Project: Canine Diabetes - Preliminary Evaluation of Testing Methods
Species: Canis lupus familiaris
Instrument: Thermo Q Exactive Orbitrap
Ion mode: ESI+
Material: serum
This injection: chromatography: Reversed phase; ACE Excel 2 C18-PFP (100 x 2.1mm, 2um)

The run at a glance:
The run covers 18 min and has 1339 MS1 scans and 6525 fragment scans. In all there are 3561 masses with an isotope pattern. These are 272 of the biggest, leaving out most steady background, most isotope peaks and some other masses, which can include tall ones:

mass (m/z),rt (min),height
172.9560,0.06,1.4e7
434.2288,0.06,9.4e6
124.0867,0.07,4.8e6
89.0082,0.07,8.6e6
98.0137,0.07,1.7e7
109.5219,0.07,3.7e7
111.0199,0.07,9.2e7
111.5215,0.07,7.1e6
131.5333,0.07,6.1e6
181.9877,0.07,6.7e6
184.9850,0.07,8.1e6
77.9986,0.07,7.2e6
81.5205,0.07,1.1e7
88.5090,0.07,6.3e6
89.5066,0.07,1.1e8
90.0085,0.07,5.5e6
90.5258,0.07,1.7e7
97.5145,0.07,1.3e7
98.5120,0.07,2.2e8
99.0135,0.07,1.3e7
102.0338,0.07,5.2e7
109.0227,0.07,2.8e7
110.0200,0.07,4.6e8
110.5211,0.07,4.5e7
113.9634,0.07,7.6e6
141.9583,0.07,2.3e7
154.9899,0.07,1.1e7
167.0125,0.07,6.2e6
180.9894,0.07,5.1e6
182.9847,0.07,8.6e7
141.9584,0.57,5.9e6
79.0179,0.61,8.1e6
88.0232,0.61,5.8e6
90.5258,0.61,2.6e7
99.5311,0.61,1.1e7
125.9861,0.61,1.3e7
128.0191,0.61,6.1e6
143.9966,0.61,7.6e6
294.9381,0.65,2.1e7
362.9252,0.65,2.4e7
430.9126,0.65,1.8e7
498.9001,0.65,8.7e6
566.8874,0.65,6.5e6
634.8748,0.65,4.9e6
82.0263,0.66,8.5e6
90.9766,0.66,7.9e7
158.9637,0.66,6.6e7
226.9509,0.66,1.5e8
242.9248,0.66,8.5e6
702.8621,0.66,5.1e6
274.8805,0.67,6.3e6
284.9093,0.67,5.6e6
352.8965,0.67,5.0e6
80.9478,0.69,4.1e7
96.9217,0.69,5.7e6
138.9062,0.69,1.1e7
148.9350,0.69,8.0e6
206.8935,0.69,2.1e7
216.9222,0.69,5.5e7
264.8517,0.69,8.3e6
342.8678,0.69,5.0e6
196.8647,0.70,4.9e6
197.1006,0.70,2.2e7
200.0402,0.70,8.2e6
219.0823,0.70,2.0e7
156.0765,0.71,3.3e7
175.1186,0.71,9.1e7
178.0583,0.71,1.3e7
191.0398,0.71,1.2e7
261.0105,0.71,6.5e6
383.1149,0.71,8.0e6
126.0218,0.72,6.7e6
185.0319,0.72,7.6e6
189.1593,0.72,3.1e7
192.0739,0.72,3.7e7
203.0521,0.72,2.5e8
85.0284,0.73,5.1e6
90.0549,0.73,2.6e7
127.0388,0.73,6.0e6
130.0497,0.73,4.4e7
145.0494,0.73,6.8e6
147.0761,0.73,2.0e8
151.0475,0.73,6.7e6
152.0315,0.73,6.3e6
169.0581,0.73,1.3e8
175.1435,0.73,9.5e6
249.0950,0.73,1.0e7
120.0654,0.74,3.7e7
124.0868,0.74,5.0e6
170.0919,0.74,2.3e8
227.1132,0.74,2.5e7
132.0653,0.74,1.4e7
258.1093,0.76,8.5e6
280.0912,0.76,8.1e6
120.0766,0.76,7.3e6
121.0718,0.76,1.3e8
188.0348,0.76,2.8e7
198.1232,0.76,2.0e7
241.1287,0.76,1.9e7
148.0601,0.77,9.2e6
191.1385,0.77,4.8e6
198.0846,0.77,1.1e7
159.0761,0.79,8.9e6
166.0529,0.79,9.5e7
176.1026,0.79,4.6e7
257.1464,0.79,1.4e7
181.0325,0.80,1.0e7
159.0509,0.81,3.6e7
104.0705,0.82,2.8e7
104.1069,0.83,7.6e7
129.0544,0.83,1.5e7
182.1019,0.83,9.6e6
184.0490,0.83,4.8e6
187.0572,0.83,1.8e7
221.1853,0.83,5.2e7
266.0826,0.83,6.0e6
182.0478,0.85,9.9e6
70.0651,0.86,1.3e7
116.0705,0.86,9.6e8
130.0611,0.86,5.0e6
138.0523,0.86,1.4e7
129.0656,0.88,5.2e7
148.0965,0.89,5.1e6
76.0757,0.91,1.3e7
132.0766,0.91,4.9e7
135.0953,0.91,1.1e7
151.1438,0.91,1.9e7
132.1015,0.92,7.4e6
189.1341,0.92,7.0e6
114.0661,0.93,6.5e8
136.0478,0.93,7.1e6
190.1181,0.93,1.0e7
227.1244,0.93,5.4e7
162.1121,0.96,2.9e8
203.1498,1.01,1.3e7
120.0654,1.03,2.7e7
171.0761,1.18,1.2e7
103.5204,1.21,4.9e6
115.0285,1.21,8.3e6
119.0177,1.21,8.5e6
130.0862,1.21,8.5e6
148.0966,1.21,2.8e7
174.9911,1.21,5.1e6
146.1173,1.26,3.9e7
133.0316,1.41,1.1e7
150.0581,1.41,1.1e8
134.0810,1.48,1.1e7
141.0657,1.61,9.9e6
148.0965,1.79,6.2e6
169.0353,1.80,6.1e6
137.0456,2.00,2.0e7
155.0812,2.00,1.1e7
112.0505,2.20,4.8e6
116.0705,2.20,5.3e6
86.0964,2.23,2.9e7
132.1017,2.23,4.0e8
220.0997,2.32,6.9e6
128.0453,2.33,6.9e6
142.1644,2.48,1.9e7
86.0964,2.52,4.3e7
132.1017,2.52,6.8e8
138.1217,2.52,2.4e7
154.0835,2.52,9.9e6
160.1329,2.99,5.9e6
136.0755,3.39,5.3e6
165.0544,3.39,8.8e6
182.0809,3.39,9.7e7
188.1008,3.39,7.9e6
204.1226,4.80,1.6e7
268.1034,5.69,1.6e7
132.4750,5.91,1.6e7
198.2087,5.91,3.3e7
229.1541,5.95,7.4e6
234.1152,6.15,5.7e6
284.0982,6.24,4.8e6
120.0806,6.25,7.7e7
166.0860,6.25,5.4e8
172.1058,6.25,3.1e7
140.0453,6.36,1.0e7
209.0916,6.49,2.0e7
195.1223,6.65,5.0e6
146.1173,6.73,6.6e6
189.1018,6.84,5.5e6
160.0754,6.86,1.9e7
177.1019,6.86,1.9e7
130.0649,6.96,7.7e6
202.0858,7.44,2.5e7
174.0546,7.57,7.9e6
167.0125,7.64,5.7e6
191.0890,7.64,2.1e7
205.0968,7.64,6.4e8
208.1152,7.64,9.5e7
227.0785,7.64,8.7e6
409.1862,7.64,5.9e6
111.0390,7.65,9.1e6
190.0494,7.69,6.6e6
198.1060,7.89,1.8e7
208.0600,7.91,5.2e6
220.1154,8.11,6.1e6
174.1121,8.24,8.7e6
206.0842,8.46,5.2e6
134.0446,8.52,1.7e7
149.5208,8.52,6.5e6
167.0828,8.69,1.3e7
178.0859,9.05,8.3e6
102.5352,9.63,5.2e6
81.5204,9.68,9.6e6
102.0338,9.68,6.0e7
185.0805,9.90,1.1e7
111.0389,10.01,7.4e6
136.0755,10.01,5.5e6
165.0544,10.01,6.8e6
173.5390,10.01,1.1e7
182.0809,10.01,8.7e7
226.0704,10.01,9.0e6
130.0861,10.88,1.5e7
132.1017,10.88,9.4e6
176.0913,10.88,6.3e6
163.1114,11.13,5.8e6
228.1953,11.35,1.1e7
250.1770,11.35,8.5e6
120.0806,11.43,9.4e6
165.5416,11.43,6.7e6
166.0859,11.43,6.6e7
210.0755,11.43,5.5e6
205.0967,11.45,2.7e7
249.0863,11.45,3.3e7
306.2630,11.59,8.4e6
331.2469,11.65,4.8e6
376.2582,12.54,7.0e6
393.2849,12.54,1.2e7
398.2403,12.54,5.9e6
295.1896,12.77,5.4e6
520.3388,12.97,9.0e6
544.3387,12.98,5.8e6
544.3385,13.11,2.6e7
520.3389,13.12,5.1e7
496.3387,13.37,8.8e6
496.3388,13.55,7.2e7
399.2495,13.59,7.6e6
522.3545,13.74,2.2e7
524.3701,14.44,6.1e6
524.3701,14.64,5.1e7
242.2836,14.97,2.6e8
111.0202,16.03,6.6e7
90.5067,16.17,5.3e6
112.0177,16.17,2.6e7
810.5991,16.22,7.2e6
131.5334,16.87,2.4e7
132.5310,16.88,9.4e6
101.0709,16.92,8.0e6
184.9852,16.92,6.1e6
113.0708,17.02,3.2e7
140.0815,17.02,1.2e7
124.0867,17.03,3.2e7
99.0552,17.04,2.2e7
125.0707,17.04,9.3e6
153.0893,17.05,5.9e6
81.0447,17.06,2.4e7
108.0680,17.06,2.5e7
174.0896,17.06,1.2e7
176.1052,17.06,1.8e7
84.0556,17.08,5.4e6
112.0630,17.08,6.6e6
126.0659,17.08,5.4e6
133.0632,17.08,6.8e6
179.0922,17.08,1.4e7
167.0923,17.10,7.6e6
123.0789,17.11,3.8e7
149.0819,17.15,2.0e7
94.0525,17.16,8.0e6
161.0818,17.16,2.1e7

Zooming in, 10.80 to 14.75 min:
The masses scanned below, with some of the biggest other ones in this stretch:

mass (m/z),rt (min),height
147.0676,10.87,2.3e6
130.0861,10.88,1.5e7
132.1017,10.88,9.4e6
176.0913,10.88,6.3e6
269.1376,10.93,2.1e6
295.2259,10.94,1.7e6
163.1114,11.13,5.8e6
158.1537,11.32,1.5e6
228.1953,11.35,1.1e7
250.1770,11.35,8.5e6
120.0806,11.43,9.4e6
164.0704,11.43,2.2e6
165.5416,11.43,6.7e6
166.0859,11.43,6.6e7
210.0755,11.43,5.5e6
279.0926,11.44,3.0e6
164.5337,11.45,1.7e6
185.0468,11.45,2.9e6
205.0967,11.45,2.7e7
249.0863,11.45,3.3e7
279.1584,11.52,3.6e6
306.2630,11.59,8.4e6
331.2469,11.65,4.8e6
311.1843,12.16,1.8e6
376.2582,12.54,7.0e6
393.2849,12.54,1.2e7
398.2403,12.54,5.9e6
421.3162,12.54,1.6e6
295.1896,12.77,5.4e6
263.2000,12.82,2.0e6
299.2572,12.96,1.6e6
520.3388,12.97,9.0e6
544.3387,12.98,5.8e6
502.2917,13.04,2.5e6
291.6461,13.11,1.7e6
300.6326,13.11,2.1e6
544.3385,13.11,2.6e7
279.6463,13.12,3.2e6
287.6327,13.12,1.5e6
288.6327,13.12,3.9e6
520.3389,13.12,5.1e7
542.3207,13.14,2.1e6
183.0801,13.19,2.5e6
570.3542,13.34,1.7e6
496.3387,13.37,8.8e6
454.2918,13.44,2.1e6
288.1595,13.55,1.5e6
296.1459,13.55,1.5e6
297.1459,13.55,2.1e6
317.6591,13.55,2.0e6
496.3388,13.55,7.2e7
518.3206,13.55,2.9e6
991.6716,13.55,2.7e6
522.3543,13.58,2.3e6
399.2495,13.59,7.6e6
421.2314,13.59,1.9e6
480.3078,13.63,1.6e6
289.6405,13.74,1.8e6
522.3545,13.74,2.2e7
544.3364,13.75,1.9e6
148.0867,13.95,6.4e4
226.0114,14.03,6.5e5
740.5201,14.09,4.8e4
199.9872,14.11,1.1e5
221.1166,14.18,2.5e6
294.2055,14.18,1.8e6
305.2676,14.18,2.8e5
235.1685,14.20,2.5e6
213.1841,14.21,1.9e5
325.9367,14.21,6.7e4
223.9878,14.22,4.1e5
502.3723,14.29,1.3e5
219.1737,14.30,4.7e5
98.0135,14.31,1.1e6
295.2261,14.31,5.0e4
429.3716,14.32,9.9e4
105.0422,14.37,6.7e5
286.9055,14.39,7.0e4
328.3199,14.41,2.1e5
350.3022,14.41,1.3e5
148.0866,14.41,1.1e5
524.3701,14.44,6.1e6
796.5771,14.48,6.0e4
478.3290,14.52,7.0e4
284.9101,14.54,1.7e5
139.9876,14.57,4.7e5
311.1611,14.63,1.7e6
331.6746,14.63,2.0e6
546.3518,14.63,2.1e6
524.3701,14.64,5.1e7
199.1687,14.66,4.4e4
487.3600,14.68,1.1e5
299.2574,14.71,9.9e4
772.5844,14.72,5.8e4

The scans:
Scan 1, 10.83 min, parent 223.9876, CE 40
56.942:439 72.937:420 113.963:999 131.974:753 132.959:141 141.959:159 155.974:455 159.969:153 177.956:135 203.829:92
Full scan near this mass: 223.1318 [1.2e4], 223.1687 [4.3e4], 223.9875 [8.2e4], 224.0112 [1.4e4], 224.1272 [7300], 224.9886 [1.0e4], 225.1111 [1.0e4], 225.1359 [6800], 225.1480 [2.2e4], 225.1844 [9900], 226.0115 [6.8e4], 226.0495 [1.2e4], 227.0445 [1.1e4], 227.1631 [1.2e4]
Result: Likely inorganic or metal-containing ion.

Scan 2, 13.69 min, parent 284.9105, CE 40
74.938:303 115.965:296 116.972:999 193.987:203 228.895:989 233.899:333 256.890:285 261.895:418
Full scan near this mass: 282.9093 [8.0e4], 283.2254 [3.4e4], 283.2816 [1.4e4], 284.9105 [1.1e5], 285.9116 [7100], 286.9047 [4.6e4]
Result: Likely inorganic or metal-containing ion.

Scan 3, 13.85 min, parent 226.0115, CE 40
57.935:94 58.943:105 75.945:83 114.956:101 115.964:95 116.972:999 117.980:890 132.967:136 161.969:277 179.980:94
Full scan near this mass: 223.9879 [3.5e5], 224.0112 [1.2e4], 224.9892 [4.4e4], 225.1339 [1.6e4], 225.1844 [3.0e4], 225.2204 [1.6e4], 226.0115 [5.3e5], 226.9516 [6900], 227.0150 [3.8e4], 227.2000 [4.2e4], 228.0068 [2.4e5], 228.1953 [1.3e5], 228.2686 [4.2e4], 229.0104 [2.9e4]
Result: Likely inorganic or metal-containing ion.

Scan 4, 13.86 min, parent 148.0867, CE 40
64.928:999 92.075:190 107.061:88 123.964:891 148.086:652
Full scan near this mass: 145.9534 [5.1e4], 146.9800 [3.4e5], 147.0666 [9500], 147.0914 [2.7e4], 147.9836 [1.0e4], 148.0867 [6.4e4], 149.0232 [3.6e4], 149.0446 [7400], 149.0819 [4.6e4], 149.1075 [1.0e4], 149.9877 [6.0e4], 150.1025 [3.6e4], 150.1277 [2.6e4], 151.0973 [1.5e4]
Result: Likely inorganic or metal-containing ion.

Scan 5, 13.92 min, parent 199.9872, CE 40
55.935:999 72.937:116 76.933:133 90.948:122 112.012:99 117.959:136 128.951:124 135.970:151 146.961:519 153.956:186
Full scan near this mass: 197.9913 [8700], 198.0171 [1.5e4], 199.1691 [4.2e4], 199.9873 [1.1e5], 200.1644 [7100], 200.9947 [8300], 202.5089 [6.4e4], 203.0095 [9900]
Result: Likely inorganic or metal-containing ion.

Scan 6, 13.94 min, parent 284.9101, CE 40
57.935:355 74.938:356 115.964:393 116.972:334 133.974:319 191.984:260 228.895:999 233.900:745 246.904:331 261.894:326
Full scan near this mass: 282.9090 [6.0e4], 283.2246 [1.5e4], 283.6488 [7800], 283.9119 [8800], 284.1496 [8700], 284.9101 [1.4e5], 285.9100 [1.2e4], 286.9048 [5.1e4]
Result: Likely inorganic or metal-containing ion.

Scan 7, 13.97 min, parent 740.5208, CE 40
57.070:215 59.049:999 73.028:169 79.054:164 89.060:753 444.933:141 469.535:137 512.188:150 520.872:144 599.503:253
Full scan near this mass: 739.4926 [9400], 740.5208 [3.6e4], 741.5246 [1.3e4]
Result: Likely the lipid PE 36:4 (C41H74NO8P, [M+H]+).
Peak formulas, by exact mass: 599.503 C39H67O4+ (C2H8NO4P lost); 79.054 C6H7+; 73.028 C3H5O2+; 59.049 C3H7O+; 57.070 C4H9+

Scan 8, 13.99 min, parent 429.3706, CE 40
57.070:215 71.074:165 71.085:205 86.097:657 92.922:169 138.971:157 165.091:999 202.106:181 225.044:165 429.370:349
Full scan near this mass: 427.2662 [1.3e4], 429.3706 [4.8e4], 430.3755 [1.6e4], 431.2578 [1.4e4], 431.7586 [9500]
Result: No annotation.

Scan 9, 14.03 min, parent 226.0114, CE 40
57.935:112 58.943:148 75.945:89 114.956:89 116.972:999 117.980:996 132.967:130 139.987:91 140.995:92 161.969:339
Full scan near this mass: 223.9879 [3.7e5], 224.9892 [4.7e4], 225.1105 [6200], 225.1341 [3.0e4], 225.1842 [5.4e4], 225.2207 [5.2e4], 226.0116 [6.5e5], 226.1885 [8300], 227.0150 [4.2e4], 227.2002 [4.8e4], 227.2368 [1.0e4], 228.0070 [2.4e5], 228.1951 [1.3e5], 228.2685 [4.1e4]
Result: Likely inorganic or metal-containing ion.

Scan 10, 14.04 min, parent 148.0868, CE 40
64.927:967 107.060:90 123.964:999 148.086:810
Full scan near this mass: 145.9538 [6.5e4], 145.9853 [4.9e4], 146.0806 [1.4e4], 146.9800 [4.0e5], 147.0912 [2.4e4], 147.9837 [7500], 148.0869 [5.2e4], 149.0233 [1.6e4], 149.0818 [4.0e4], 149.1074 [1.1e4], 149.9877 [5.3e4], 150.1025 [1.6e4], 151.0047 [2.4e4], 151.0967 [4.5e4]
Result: Likely inorganic or metal-containing ion.

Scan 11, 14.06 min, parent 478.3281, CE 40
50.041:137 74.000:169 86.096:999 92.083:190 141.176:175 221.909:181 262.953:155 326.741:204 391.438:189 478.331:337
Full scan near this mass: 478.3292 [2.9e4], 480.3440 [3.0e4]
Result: C24H49NO6P+; most likely C24H48NO6P as [M+H]+. No structure assigned.

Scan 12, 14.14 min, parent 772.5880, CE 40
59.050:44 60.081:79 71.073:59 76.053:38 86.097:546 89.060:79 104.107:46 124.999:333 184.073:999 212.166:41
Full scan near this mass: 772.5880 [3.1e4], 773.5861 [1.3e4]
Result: Not annotated.

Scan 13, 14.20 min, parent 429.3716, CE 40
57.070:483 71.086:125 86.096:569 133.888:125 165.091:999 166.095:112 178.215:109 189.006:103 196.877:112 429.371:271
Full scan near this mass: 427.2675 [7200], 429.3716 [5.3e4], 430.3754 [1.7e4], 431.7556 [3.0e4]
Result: Not annotated.

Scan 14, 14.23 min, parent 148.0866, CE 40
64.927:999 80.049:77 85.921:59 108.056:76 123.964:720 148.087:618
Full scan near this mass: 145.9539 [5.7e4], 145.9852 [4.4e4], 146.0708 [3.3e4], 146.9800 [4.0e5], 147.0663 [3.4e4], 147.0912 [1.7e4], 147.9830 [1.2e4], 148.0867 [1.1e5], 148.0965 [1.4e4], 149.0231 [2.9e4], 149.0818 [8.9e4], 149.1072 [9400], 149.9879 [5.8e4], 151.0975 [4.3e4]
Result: Best ion formula, uncertain: C8H10N3+. This scan alone may not settle the call. Much of the strong signal is not assigned to this ion.

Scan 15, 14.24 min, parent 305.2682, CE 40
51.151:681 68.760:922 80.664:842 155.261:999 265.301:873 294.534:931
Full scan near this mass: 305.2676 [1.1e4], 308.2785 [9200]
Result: Ion formula C17H37O4+; adduct and structure open. This scan alone may not settle the call. Much of the strong signal is not assigned to this ion.

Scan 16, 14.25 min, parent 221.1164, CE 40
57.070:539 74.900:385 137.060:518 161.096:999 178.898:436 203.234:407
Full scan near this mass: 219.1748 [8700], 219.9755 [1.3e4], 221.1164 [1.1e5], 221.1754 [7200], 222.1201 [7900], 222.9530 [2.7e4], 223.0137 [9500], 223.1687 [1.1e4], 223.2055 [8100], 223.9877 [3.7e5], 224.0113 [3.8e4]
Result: Ion formula C13H17O3+; adduct and structure open. This scan alone may not settle the call.
Peak formulas, by exact mass: 161.096 C11H13O+ (C2H4O2 lost); 137.060 C8H9O2+ (C5H8O lost); 57.070 C4H9+ (C9H8O3 lost)

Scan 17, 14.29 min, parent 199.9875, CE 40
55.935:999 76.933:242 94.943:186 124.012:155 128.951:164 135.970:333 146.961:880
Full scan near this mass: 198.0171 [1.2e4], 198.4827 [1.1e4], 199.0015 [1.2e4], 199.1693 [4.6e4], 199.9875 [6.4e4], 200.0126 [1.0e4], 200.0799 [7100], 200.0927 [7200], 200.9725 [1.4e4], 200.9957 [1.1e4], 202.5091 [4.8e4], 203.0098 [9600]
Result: Likely inorganic or metal-containing ion.

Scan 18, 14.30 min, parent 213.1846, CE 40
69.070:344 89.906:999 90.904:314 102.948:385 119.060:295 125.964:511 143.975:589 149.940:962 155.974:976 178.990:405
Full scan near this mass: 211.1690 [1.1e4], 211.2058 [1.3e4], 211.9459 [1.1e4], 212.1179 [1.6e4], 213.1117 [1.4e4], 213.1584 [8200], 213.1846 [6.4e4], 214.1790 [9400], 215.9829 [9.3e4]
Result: Likely inorganic or metal-containing ion.

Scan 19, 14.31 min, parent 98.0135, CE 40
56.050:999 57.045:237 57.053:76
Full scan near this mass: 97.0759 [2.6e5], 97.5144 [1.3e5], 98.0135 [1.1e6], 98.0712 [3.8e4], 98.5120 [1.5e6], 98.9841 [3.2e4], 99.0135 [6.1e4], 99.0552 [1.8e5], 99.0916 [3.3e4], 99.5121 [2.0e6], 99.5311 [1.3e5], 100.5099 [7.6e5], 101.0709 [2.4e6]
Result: Unknown. The spectrum may be mixed.

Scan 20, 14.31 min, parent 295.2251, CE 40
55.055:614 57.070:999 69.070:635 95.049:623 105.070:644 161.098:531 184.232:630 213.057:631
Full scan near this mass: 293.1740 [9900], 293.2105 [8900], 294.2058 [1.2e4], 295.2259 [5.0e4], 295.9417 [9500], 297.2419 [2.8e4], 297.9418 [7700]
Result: Best ion formula, uncertain: C18H31O3+. This scan alone may not settle the call.
Peak formulas, by exact mass: 105.070 C8H9+ (C10H22O3 lost); 95.049 C6H7O+; 69.070 C5H9+; 57.070 C4H9+; 55.055 C4H7+

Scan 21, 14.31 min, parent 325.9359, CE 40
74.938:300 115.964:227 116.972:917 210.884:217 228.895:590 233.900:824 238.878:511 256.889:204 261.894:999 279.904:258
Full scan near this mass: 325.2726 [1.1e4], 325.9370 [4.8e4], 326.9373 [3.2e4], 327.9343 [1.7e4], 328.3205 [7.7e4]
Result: Likely inorganic or metal-containing ion.

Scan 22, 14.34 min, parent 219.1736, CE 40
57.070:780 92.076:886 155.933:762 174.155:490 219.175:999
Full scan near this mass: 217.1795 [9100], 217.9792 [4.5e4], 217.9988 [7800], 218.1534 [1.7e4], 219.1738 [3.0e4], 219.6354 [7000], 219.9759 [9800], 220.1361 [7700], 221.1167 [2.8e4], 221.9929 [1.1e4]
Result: Ion formula C15H23O+; adduct and structure open. This scan alone may not settle the call.

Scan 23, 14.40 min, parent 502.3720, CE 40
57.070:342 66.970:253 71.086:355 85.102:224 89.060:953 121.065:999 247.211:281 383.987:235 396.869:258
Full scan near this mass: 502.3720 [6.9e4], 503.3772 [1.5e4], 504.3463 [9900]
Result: Best ion formula, uncertain: C27H52NO7+.
Possible structures for C27H48O7 [M+NH4]+ (probability): CCCCCCCCCc1ccc(OCCOCCOCCOCCOCCOCCO)cc1 (0.12); CCCCCCCCCc1ccccc1OCCOCCOCCOCCOCCOCCO (0.06); other (0.82)
Peak formulas, by exact mass: 121.065 C8H9O+; 85.102 C6H13+; 71.086 C5H11+; 57.070 C4H9+

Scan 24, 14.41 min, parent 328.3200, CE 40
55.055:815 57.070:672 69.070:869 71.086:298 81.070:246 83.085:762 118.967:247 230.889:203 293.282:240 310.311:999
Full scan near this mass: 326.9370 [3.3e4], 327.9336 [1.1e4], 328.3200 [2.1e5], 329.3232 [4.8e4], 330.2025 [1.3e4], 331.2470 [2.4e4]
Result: Ion formula C20H42NO2+; adduct and structure open. Class: Fatty Acyls.
Peak formulas, by exact mass: 83.085 C6H11+; 81.070 C6H9+; 71.086 C5H11+; 69.070 C5H9+; 57.070 C4H9+; 55.055 C4H7+

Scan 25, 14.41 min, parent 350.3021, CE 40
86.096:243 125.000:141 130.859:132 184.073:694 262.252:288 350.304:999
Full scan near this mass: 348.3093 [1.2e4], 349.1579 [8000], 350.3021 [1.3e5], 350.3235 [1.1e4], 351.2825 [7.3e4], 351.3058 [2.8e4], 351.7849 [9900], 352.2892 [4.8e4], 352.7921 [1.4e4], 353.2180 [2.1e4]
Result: Formula candidates: C20H41NNaO2+ 0.23.

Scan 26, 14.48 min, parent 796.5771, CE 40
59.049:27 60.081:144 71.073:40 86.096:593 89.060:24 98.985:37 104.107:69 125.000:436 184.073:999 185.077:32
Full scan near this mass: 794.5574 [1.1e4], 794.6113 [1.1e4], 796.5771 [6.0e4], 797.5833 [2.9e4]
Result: Not annotated.

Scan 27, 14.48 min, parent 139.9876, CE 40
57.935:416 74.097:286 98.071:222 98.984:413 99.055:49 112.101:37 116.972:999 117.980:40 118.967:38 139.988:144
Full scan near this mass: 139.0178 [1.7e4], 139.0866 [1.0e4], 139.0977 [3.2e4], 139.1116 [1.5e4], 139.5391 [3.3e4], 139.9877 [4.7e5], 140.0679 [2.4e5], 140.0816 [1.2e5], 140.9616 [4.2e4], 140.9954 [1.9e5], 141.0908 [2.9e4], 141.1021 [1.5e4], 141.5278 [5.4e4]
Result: Likely inorganic or metal-containing ion.

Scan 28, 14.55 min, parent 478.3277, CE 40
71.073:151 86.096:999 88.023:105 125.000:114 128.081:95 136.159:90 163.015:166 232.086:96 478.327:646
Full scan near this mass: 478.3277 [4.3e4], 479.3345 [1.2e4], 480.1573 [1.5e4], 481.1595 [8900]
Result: Best ion formula, uncertain: C24H49NO6P+.
Peak formulas, by exact mass: 478.327 C24H49NO6P+ precursor; 163.015 C5H8O4P+; 125.000 C2H6O4P+; 86.096 C5H12N+

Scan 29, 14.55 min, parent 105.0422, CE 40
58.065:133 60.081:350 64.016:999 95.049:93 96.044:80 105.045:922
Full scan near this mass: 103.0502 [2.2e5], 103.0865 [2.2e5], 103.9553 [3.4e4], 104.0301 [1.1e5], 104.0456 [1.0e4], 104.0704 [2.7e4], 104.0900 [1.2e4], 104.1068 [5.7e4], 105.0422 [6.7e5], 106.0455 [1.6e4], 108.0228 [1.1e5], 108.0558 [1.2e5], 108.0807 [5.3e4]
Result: Not annotated.

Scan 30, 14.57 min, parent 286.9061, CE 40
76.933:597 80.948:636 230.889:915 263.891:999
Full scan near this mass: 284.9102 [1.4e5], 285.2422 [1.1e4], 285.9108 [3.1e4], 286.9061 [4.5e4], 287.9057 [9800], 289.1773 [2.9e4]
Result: Likely inorganic or metal-containing ion.

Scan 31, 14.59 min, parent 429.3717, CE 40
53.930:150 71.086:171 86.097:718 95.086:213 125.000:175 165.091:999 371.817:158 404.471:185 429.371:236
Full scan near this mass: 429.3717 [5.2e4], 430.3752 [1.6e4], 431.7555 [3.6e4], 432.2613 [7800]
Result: Not annotated.

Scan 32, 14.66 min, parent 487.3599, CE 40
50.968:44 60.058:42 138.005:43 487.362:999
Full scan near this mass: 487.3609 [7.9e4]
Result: Ion formula C25H52NaO7+; adduct and structure open. This ion alone may not settle the call.

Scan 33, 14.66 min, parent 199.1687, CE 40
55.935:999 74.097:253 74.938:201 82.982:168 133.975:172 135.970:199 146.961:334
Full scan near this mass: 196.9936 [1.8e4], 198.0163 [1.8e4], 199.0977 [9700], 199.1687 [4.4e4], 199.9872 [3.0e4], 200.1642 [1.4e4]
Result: Best ion formula, uncertain: C12H23O2+. This scan alone may not settle the call. Much of the strong signal is not assigned to this ion.

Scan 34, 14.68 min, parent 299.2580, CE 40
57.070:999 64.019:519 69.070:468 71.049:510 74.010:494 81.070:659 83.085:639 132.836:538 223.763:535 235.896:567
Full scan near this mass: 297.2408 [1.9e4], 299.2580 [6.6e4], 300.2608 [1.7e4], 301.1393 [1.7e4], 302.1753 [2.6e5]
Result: C18H35O3+; most likely C18H34O3 as [M+H]+. No structure assigned. Much of the strong signal is not assigned to this ion.

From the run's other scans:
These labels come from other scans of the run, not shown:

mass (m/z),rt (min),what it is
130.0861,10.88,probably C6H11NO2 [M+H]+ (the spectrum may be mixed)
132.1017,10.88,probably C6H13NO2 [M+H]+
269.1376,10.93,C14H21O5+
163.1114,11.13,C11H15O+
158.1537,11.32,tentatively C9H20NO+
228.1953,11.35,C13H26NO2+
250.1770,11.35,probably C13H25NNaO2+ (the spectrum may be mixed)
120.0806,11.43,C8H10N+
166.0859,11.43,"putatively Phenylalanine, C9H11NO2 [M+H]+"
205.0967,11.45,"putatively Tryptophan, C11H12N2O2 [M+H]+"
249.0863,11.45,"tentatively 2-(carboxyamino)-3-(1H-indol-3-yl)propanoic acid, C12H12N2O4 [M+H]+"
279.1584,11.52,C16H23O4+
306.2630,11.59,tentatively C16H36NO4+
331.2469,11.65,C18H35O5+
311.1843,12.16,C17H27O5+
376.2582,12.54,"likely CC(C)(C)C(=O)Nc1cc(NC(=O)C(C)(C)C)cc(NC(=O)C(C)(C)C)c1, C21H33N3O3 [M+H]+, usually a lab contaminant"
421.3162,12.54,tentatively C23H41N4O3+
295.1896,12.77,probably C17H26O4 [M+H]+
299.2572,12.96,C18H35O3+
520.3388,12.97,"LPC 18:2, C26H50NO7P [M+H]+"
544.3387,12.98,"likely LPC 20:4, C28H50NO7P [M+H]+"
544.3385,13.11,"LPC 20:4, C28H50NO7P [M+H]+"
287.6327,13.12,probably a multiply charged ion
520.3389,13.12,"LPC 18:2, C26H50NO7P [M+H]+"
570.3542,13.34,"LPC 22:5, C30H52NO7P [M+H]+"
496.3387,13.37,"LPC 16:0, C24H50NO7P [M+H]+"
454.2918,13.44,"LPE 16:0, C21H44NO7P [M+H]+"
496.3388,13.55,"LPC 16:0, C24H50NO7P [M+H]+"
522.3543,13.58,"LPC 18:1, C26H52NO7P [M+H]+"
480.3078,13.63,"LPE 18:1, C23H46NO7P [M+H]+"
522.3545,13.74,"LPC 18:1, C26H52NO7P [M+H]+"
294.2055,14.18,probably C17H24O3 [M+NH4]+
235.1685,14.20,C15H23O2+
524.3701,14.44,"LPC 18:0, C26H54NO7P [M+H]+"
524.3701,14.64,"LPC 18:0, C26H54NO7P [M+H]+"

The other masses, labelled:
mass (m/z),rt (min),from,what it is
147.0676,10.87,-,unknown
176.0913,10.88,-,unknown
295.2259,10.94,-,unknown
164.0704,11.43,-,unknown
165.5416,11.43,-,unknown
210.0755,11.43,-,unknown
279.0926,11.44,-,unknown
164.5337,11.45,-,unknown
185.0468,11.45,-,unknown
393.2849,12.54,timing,"probably [M+NH4]+ of the molecule that gives 376.2582 (C21H33N3O3), usually a lab contaminant"
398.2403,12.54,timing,"probably [M+Na]+ of the molecule that gives 376.2582 (C21H33N3O3), usually a lab contaminant"
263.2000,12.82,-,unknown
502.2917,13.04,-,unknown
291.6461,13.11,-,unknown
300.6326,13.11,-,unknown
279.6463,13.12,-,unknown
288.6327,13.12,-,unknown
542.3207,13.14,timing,probably [M+Na]+ of the molecule that gives 520.3389 (LPC 18:2)
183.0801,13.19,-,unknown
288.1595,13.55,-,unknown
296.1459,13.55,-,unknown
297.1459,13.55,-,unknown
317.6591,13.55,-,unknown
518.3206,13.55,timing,probably [M+Na]+ of the molecule that gives 496.3388 (LPC 16:0)
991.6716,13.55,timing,probably [2M+H]+ of the molecule that gives 496.3388 (LPC 16:0)
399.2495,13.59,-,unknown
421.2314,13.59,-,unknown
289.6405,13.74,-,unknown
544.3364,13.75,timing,probably [M+Na]+ of the molecule that gives 522.3545 (LPC 18:1)
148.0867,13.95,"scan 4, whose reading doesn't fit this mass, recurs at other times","unknown (perhaps background, or a peak's tail)"
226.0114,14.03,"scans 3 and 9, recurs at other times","probably an inorganic or metal-containing ion (perhaps background, or a peak's tail)"
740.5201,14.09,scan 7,"likely PE 36:4, C41H74NO8P [M+H]+"
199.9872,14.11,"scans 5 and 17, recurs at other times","probably an inorganic or metal-containing ion (perhaps background, or a peak's tail)"
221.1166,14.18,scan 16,probably C13H17O3+
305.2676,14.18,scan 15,probably C17H37O4+ (the spectrum may be mixed)
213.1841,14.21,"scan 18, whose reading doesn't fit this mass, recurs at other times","unknown (perhaps background, or a peak's tail)"
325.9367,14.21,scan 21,probably an inorganic or metal-containing ion
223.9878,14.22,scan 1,probably an inorganic or metal-containing ion
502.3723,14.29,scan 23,tentatively C27H52NO7+
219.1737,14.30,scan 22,probably C15H23O+
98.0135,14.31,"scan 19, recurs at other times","unknown (perhaps background, or a peak's tail)"
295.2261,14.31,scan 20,tentatively C18H31O3+
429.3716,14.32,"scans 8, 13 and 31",unknown
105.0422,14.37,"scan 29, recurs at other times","unknown (perhaps background, or a peak's tail)"
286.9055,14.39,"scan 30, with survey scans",probably an isotope peak of 284.9101
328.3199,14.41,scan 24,C20H42NO2+
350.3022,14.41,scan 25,unknown
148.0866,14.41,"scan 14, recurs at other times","tentatively C8H10N3+ (the spectrum may be mixed) (perhaps background, or a peak's tail)"
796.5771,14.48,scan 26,unknown
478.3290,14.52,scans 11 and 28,probably C24H48NO6P [M+H]+
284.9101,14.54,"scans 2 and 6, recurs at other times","probably an inorganic or metal-containing ion (perhaps background, or a peak's tail)"
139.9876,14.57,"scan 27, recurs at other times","probably an inorganic or metal-containing ion (perhaps background, or a peak's tail)"
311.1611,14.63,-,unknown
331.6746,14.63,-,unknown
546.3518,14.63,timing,probably [M+Na]+ of the molecule that gives 524.3701 (LPC 18:0)
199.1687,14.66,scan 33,tentatively C12H23O2+ (the spectrum may be mixed)
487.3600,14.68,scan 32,probably C25H52NaO7+
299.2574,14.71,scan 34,probably C18H34O3 [M+H]+ (the spectrum may be mixed)
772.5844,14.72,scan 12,unknown

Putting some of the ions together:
- At 12.54 min, 3 masses probably come from one molecule, likely CC(C)(C)C(=O)Nc1cc(NC(=O)C(C)(C)C)cc(NC(=O)C(C)(C)C)c1 (C21H33N3O3), usually a lab contaminant: 376.2582 [M+H]+, 398.2403 [M+Na]+ and 393.2849 [M+NH4]+.
- At 13.12 min, 2 masses probably come from one molecule, LPC 18:2 (C26H50NO7P): 520.3389 [M+H]+ and 542.3207 [M+Na]+.
- At 13.55 min, 3 masses probably come from one molecule, LPC 16:0 (C24H50NO7P): 496.3388 [M+H]+, 518.3206 [M+Na]+ and 991.6716 [2M+H]+.
- At 13.74 min, 2 masses probably come from one molecule, LPC 18:1 (C26H52NO7P): 522.3545 [M+H]+ and 544.3364 [M+Na]+.
- At 14.64 min, 2 masses probably come from one molecule, LPC 18:0 (C26H54NO7P): 524.3701 [M+H]+ and 546.3518 [M+Na]+.